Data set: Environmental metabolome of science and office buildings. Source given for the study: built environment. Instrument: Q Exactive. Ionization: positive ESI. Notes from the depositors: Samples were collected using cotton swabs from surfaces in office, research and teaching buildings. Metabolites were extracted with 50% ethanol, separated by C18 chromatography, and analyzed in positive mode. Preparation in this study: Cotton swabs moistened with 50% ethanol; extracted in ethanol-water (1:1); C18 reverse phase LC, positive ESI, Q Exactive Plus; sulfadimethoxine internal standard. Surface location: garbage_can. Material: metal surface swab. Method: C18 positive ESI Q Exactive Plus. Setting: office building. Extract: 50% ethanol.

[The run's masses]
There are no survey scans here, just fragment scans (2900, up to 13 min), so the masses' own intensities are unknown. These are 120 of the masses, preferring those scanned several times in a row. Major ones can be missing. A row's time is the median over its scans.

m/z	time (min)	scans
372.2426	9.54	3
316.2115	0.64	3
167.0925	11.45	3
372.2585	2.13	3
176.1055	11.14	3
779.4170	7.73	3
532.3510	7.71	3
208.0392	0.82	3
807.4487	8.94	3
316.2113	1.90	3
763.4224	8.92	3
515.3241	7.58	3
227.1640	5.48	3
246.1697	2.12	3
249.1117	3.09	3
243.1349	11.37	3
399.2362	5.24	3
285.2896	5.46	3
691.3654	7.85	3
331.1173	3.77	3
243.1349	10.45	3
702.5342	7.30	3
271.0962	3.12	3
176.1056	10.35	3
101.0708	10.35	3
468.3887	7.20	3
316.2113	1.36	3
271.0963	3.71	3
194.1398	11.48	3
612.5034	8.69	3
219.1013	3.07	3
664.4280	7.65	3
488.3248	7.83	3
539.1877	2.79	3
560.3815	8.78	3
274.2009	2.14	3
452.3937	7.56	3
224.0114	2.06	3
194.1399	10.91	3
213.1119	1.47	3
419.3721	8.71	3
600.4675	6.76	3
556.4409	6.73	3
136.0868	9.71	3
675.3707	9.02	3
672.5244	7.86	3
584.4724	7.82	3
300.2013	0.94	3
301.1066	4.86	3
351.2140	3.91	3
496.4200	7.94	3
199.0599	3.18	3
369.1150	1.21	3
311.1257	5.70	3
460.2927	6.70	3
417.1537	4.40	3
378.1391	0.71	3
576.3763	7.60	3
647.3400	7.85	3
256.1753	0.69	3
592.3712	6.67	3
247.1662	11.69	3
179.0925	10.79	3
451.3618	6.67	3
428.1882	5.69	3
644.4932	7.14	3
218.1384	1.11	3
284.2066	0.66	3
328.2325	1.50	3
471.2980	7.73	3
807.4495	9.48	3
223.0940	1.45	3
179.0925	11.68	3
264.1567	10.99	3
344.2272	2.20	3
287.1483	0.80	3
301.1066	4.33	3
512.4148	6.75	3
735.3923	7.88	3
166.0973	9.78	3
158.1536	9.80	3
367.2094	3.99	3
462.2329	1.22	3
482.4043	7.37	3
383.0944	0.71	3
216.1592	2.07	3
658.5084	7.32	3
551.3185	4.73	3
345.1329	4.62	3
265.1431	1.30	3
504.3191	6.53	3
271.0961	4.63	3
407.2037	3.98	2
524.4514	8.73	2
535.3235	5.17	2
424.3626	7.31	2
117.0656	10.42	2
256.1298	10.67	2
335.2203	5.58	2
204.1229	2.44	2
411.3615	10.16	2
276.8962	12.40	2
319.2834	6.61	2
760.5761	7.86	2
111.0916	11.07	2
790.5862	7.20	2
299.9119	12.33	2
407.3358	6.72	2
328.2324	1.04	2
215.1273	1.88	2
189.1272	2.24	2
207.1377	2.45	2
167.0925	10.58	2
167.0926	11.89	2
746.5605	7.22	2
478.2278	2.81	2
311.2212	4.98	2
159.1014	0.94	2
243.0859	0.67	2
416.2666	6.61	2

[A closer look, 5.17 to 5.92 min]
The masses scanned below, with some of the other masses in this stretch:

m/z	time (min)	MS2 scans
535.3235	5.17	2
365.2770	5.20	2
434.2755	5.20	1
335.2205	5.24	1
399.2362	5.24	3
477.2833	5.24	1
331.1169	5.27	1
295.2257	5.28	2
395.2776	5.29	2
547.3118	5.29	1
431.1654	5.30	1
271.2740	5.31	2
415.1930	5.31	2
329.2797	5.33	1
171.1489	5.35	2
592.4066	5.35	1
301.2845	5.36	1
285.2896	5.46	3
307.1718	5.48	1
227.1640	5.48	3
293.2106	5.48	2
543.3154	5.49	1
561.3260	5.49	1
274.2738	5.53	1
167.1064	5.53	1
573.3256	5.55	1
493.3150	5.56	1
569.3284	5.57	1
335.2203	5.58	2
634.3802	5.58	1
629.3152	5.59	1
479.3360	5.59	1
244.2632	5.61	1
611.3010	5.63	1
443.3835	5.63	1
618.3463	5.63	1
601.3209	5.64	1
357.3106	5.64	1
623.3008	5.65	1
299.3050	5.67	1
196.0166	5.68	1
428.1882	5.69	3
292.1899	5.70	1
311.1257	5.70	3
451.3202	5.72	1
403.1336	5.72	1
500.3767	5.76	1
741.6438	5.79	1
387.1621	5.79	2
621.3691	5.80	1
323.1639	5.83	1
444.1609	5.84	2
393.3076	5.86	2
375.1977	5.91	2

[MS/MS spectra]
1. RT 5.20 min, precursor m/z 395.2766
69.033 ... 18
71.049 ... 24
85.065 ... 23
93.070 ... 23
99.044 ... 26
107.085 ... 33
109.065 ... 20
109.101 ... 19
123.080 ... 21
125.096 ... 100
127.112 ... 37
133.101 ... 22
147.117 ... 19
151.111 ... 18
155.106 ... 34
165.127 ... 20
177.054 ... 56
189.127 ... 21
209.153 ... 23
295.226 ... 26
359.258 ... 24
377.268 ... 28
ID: Composition C23H39O5+; not identified further. Confidence 0.98.
Peaks: 69.033 C4H5O+ | 71.049 C4H7O+ | 85.065 C5H9O+ | 93.070 C7H9+ | 99.044 C5H7O2+ | 107.085 C8H11+ | 109.065 C7H9O+ | 109.101 C8H13+ | 123.080 C8H11O+ | 125.096 C8H13O+ | 127.112 C8H15O+ | 133.101 C10H13+ | 147.117 C11H15+ | 151.111 C10H15O+ | 155.106 C9H15O2+ | 165.127 C11H17O+ | 177.054 C10H9O3+ | 189.127 C13H17O+ | 209.153 C13H21O2+ | 295.226 C18H31O3+ | 359.258 C23H35O3+ | 377.268 C23H37O4+

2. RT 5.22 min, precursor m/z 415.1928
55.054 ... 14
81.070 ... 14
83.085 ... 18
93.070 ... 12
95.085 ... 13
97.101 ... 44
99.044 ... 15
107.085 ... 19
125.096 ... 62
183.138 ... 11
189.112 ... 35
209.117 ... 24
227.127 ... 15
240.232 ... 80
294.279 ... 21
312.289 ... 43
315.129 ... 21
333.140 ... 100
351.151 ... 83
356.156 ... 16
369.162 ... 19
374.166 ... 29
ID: Small ions: 125.096 C8H13O+, 107.085 C8H11+, 99.044 C5H7O2+, 97.101 C7H13+, 95.085 C7H11+, 93.070 C7H9+, 83.085 C6H11+, 81.070 C6H9+, 55.054 C4H7+. Formula: undetermined. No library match.

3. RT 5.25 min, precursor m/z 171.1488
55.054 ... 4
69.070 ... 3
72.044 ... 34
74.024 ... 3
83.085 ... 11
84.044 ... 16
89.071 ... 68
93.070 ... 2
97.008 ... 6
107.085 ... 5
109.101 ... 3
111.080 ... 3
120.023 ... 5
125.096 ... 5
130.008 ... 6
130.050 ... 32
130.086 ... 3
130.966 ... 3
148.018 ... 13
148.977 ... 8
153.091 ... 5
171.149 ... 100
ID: Likely formula C9H18N2O ([M+H]+, ion C9H19N2O+). Confidence 0.91.
Ranked candidates for C9H18N2O [M+H]+: 3-Cyclohexyl-1,1-dimethylurea, CN(C)C(=O)NC1CCCCC1 0.14 | none of these 0.86
Peaks: 55.054 C4H7+ | 69.070 C5H9+ | 72.044 C3H6NO+ | 83.085 C6H11+ | 84.044 C4H6NO+ | 89.071 C3H9N2O+ | 107.085 C8H11+ | 109.101 C8H13+ | 111.080 C7H11O+ | 125.096 C8H13O+ | 171.149 C9H19N2O+ precursor

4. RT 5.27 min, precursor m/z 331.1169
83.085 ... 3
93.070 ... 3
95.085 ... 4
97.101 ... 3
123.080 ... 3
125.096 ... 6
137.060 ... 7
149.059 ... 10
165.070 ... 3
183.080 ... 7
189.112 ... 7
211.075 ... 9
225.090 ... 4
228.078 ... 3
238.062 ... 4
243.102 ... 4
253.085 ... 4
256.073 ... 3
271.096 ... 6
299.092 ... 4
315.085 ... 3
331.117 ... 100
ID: Likely formula C18H18O6 ([M+H]+, ion C18H19O6+). Confidence 0.80.
Ranked candidates for C18H18O6 [M+H]+: COc1cc(C(C=O)=Cc2cc(OC)c(O)c(OC)c2)ccc1O (in silico) 0.08 | Dehydrodiveratraldehyde, COc1cc(C=O)cc(-c2cc(C=O)cc(OC)c2OC)c1OC 0.03 | none of these 0.89
Peaks: 83.085 C6H11+ | 93.070 C7H9+ | 95.085 C7H11+ | 97.101 C7H13+ | 123.080 C8H11O+ | 125.096 C8H13O+ | 137.060 C8H9O2+ | 149.059 C9H9O2+ | 165.070 C13H9+ | 183.080 C13H11O+ | 211.075 C14H11O2+ | 225.090 C15H13O2+ | 228.078 C14H12O3+• | 238.062 C15H10O3+• | 243.102 C15H15O3+ | 253.085 C16H13O3+ | 256.073 C15H12O4+• | 271.096 C16H15O4+ | 299.092 C17H15O5+ | 315.085 C17H15O6+ | 331.117 C18H19O6+ precursor

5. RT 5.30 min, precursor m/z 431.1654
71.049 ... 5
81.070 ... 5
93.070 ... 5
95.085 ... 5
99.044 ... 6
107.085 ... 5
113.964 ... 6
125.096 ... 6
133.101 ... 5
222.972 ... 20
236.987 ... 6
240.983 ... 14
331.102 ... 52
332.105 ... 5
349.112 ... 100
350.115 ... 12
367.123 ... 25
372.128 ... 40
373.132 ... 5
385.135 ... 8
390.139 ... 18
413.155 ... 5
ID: Tentative formulas, best first: C18H27N2O10+ 0.66. The first would be C18H26N2O10 as [M+H]+. If C18H27N2O10+: peaks explained: 413.155 C18H25N2O9+, 390.139 C16H24NO10+, 372.128 C16H22NO9+, 349.112 C14H21O10+, 331.102 C14H19O9+, 236.987 C6H5O10+, 133.101 C10H13+, 125.096 C8H13O+, 107.085 C8H11+, 99.044 C5H7O2+, 95.085 C7H11+, 93.070 C7H9+, 81.070 C6H9+, 71.049 C4H7O+. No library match.

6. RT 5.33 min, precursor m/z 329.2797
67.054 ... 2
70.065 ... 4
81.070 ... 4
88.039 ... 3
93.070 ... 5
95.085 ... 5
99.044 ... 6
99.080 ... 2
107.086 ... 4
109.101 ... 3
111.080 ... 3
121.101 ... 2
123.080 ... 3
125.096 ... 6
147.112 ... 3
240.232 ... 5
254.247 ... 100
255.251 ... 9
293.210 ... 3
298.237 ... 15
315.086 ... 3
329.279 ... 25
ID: Best ion formula, uncertain: C18H37N2O3+. Confidence 0.68.
Peaks: 70.065 C4H8N+ | 81.070 C6H9+ | 93.070 C7H9+ | 95.085 C7H11+ | 99.044 C5H7O2+ | 125.096 C8H13O+ | 240.232 C15H30NO+ | 254.247 C16H32NO+ | 298.237 C17H32NO3+ | 329.279 C18H37N2O3+ precursor

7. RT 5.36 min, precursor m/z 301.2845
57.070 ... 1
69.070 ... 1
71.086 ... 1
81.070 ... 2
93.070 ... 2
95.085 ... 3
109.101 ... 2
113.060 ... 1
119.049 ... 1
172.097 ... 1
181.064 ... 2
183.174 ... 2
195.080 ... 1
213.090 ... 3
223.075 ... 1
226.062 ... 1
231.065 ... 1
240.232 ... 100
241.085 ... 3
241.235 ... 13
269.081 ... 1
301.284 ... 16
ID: [M+H]+ of C17H36N2O2; probably lauramidopropyl dimethylamine oxide, CCCCCCCCCCCC(=O)NCCC[N+](C)(C)[O-] or a near isomer. Confidence 0.75. Likely class: Fatty Acyls.
Peaks: 240.232 C15H30NO+ | 301.284 C17H37N2O2+ precursor

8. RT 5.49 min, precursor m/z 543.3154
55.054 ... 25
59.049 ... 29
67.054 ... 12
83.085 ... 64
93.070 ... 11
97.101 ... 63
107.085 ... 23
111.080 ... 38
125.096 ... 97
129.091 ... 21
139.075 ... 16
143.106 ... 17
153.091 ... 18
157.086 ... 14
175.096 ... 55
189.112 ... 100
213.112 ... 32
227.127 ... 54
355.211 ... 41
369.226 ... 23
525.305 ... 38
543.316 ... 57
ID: Best ion formula, uncertain: C28H47O10+. Confidence 0.88.
Peaks: 55.054 C4H7+ | 59.049 C3H7O+ | 67.054 C5H7+ | 83.085 C6H11+ | 93.070 C7H9+ | 97.101 C7H13+ | 107.085 C8H11+ | 111.080 C7H11O+ | 125.096 C8H13O+ | 129.091 C7H13O2+ | 139.075 C8H11O2+ | 143.106 C8H15O2+ | 153.091 C9H13O2+ | 157.086 C8H13O3+ | 175.096 C8H15O4+ | 189.112 C9H17O4+ | 213.112 C11H17O4+ | 227.127 C12H19O4+ | 355.211 C19H31O6+ | 369.226 C20H33O6+ | 525.305 C28H45O9+ | 543.316 C28H47O10+ precursor

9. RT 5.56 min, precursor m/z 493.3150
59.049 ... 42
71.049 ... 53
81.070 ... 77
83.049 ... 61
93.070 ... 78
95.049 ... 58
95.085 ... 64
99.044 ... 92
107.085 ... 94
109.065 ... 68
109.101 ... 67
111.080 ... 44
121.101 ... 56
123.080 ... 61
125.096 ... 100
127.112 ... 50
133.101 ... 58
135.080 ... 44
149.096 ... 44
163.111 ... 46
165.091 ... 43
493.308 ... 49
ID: The ion is best explained as C28H45O7+.
Peaks: 59.049 C3H7O+ | 71.049 C4H7O+ | 81.070 C6H9+ | 83.049 C5H7O+ | 93.070 C7H9+ | 95.049 C6H7O+ | 95.085 C7H11+ | 99.044 C5H7O2+ | 107.085 C8H11+ | 109.065 C7H9O+ | 109.101 C8H13+ | 111.080 C7H11O+ | 121.101 C9H13+ | 123.080 C8H11O+ | 125.096 C8H13O+ | 127.112 C8H15O+ | 133.101 C10H13+ | 135.080 C9H11O+ | 149.096 C10H13O+ | 163.111 C11H15O+ | 165.091 C10H13O2+

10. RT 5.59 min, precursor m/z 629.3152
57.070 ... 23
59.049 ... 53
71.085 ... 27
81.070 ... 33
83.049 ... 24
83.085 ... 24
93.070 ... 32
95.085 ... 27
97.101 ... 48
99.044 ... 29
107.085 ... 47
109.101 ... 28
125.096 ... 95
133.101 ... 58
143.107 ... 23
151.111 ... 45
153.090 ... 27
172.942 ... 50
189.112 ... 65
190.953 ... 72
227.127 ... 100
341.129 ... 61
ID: Small ions: 151.111 C10H15O+, 143.107 C8H15O2+, 133.101 C10H13+, 125.096 C8H13O+, 109.101 C8H13+, 107.085 C8H11+, 99.044 C5H7O2+, 97.101 C7H13+, 95.085 C7H11+, 93.070 C7H9+, 83.085 C6H11+, 83.049 C5H7O+, 81.070 C6H9+, 71.085 C5H11+, 59.049 C3H7O+, 57.070 C4H9+. Formula: undetermined. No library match.

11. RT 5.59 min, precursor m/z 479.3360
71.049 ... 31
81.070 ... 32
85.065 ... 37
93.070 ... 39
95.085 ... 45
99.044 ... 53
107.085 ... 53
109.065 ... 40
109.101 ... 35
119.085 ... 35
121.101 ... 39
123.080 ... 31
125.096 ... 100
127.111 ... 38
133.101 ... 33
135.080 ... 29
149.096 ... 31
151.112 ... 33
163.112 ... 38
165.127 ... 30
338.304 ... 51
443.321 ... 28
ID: Best ion formula, uncertain: C28H47O6+. Confidence 0.63.
Peaks: 71.049 C4H7O+ | 81.070 C6H9+ | 85.065 C5H9O+ | 93.070 C7H9+ | 95.085 C7H11+ | 99.044 C5H7O2+ | 107.085 C8H11+ | 109.065 C7H9O+ | 109.101 C8H13+ | 119.085 C9H11+ | 121.101 C9H13+ | 123.080 C8H11O+ | 125.096 C8H13O+ | 127.111 C8H15O+ | 133.101 C10H13+ | 135.080 C9H11O+ | 149.096 C10H13O+ | 151.112 C10H15O+ | 163.112 C11H15O+ | 165.127 C11H17O+

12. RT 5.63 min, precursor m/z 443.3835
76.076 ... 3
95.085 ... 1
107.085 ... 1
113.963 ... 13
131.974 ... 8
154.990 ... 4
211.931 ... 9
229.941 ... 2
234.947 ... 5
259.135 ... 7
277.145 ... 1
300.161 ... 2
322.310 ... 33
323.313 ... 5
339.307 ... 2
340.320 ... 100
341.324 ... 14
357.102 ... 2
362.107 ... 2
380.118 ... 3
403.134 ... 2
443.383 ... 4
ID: Likely formula C25H50N2O4 ([M+H]+, ion C25H51N2O4+). Confidence 0.76. Likely class: Carboxylic acids and derivatives.
Ranked candidates for C25H50N2O4 [M+H]+: CCCCCCC(O)CCCCCCCCCCC(=O)NCCC[N+](C)(C)CC(=O)[O-] (in silico) 0.09 | CCCCCCCCCCCCCCCC(O)CC(=O)NCCC[N+](C)(C)CC(=O)[O-] (in silico) 0.05 | none of these 0.86
Peaks: 322.310 C21H40NO+ | 340.320 C21H42NO2+ | 443.383 C25H51N2O4+ precursor

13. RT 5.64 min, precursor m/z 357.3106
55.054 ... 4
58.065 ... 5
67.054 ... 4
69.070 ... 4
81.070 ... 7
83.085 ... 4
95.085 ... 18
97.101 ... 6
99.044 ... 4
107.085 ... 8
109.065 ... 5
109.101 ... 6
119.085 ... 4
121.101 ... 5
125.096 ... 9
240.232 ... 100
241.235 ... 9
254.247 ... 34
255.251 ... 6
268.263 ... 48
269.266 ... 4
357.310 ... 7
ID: Likely formula C20H40N2O3 ([M+H]+, ion C20H41N2O3+). Confidence 0.73.
Peaks: 58.065 C3H8N+ | 67.054 C5H7+ | 69.070 C5H9+ | 81.070 C6H9+ | 83.085 C6H11+ | 95.085 C7H11+ | 97.101 C7H13+ | 99.044 C5H7O2+ | 107.085 C8H11+ | 109.065 C7H9O+ | 109.101 C8H13+ | 119.085 C9H11+ | 121.101 C9H13+ | 125.096 C8H13O+ | 240.232 C15H30NO+ | 254.247 C16H32NO+ | 268.263 C17H34NO+ | 357.310 C20H41N2O3+ precursor

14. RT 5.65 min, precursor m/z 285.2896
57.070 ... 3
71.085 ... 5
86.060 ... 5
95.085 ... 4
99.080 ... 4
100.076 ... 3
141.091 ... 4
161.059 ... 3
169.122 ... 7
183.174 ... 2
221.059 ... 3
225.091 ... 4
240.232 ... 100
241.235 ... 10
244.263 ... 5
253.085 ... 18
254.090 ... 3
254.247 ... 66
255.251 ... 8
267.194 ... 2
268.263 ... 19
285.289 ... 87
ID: Likely formula C17H36N2O ([M+H]+, ion C17H37N2O+). Confidence 0.87.
Peaks: 71.085 C5H11+ | 86.060 C4H8NO+ | 240.232 C15H30NO+ | 244.263 C15H34NO+ | 254.247 C16H32NO+ | 268.263 C17H34NO+ | 285.289 C17H37N2O+ precursor

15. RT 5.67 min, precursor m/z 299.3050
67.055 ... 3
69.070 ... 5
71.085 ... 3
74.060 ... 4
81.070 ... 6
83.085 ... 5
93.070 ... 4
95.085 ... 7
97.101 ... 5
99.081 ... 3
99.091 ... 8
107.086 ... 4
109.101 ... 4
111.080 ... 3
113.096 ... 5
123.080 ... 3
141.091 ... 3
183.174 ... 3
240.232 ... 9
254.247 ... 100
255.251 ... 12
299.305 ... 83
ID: [M+H]+ of C18H38N2O; a weak lead is N-(4-aminobutyl)tetradecanamide, CCCCCCCCCCCCCC(=O)NCCCCN or something close to it. Confidence 0.70.
Peaks: 69.070 C5H9+ | 74.060 C3H8NO+ | 81.070 C6H9+ | 83.085 C6H11+ | 95.085 C7H11+ | 97.101 C7H13+ | 99.091 C5H11N2+ | 109.101 C8H13+ | 113.096 C7H13O+ | 240.232 C15H30NO+ | 254.247 C16H32NO+ | 299.305 C18H39N2O+ precursor

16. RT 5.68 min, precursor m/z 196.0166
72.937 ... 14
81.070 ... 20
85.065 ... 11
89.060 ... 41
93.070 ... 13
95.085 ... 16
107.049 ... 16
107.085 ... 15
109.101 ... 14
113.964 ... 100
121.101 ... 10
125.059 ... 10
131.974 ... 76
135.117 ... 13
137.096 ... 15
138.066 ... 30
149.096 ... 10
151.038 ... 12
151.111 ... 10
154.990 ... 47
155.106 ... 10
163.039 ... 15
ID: Reads as iron adduct ion (FeC6H10N3O+). Confidence 0.60.

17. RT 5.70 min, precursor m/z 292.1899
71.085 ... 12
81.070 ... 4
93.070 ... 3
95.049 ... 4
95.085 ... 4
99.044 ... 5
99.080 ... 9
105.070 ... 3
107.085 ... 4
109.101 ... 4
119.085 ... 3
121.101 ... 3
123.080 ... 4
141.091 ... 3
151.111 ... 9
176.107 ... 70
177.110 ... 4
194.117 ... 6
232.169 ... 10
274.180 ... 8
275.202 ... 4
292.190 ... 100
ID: Best ion formula, uncertain: C17H26NO3+. Confidence 0.68.
Peaks: 71.085 C5H11+ | 81.070 C6H9+ | 93.070 C7H9+ | 95.049 C6H7O+ | 95.085 C7H11+ | 99.044 C5H7O2+ | 99.080 C6H11O+ | 105.070 C8H9+ | 107.085 C8H11+ | 109.101 C8H13+ | 119.085 C9H11+ | 121.101 C9H13+ | 123.080 C8H11O+ | 141.091 C8H13O2+ | 151.111 C10H15O+ | 176.107 C11H14NO+ | 194.117 C11H16NO2+ | 232.169 C15H22NO+ | 274.180 C17H24NO2+ | 292.190 C17H26NO3+ precursor

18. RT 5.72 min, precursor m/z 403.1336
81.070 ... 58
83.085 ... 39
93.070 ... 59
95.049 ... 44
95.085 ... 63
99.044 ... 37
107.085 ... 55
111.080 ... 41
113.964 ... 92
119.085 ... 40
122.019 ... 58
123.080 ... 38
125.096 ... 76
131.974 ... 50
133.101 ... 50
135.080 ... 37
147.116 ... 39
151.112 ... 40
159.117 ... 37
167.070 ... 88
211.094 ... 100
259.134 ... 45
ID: Small ions: 159.117 C12H15+, 151.112 C10H15O+, 147.116 C11H15+, 135.080 C9H11O+, 133.101 C10H13+, 125.096 C8H13O+, 123.080 C8H11O+, 119.085 C9H11+, 111.080 C7H11O+, 107.085 C8H11+, 99.044 C5H7O2+, 95.085 C7H11+, 95.049 C6H7O+, 93.070 C7H9+, 83.085 C6H11+, 81.070 C6H9+. Formula: undetermined. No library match.

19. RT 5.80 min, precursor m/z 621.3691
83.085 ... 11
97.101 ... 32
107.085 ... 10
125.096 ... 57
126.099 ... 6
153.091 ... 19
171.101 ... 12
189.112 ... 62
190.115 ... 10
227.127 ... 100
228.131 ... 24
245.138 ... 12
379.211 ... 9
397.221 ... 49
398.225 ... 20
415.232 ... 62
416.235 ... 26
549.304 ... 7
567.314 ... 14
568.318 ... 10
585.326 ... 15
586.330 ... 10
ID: Small ions: 171.101 C9H15O3+, 153.091 C9H13O2+, 125.096 C8H13O+, 107.085 C8H11+, 97.101 C7H13+, 83.085 C6H11+. Formula: undetermined. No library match.

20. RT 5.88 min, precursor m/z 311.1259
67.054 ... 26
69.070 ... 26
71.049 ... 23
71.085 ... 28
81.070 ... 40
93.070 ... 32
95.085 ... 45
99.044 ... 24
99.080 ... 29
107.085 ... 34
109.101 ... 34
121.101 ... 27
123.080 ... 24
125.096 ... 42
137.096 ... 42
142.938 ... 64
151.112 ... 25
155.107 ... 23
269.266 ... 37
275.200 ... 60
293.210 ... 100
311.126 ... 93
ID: Small ions: 155.107 C9H15O2+, 151.112 C10H15O+, 137.096 C9H13O+, 125.096 C8H13O+, 123.080 C8H11O+, 121.101 C9H13+, 109.101 C8H13+, 107.085 C8H11+, 99.080 C6H11O+, 99.044 C5H7O2+, 95.085 C7H11+, 93.070 C7H9+, 81.070 C6H9+, 71.085 C5H11+, 71.049 C4H7O+, 69.070 C5H9+, 67.054 C5H7+. Formula: undetermined. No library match.

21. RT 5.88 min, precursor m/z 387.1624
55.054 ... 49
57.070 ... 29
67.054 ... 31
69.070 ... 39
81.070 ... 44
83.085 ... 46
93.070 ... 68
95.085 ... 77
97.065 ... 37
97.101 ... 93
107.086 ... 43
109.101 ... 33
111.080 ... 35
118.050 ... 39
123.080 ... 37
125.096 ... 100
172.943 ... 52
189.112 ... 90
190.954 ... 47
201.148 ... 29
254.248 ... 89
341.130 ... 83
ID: Small ions: 125.096 C8H13O+, 123.080 C8H11O+, 118.050 C4H8NO3+, 111.080 C7H11O+, 109.101 C8H13+, 107.086 C8H11+, 97.101 C7H13+, 97.065 C6H9O+, 95.085 C7H11+, 93.070 C7H9+, 83.085 C6H11+, 81.070 C6H9+, 69.070 C5H9+, 67.054 C5H7+, 57.070 C4H9+, 55.054 C4H7+. Tentative formulas, best first: C16H28NaO9+ 0.15. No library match.

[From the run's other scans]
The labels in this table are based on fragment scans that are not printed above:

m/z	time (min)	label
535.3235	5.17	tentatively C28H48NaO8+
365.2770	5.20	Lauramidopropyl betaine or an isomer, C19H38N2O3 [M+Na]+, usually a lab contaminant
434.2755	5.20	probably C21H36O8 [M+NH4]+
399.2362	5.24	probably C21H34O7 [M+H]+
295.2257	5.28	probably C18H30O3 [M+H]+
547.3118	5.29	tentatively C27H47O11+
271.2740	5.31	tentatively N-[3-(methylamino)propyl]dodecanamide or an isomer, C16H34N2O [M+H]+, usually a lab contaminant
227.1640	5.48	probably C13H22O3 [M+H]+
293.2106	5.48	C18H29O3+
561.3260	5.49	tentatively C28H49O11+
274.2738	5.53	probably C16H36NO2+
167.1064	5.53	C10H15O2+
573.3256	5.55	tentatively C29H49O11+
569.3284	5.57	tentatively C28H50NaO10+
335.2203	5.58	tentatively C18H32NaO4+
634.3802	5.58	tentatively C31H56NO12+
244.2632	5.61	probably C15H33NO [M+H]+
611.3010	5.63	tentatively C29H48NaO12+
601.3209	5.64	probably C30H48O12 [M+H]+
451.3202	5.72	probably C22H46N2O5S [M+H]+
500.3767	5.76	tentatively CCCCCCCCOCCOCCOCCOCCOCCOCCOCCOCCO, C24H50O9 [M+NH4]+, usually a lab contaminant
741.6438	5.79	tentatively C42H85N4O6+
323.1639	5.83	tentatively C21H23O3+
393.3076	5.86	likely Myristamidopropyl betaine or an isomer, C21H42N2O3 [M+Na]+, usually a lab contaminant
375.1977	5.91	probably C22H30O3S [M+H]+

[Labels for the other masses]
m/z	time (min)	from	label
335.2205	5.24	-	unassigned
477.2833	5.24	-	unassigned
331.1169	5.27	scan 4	probably C18H18O6 [M+H]+
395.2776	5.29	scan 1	C23H39O5+
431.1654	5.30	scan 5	unassigned
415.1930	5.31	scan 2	unassigned
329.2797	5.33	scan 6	tentatively C18H37N2O3+
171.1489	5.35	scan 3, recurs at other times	probably C9H18N2O [M+H]+ (perhaps background, or a peak's tail)
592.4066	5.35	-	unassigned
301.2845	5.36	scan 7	likely lauramidopropyl dimethylamine oxide or an isomer, C17H36N2O2 [M+H]+, usually a lab contaminant
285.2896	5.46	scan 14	probably C17H36N2O [M+H]+
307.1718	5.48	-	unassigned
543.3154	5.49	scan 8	tentatively C28H47O10+
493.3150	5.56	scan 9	C28H45O7+
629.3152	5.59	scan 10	unassigned
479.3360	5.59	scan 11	tentatively C28H47O6+
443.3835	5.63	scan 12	probably C25H50N2O4 [M+H]+
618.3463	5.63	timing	probably [M+NH4]+ of the molecule that gives 601.3209 (C30H48O12)
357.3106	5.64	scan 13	probably C20H40N2O3 [M+H]+
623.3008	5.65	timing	probably [M+Na]+ of the molecule that gives 601.3209 (C30H48O12)
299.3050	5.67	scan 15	tentatively N-(4-aminobutyl)tetradecanamide or an isomer, C18H38N2O [M+H]+
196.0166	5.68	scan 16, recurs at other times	probably an iron adduct ion (perhaps background, or a peak's tail)
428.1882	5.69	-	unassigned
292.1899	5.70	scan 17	tentatively C17H26NO3+
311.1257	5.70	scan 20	unassigned
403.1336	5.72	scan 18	unassigned
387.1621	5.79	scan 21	unassigned
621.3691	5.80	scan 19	unassigned
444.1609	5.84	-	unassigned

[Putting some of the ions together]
- At 5.64 min, 3 masses probably come from one molecule, C30H48O12: 601.3209 [M+H]+, 623.3008 [M+Na]+ and 618.3463 [M+NH4]+.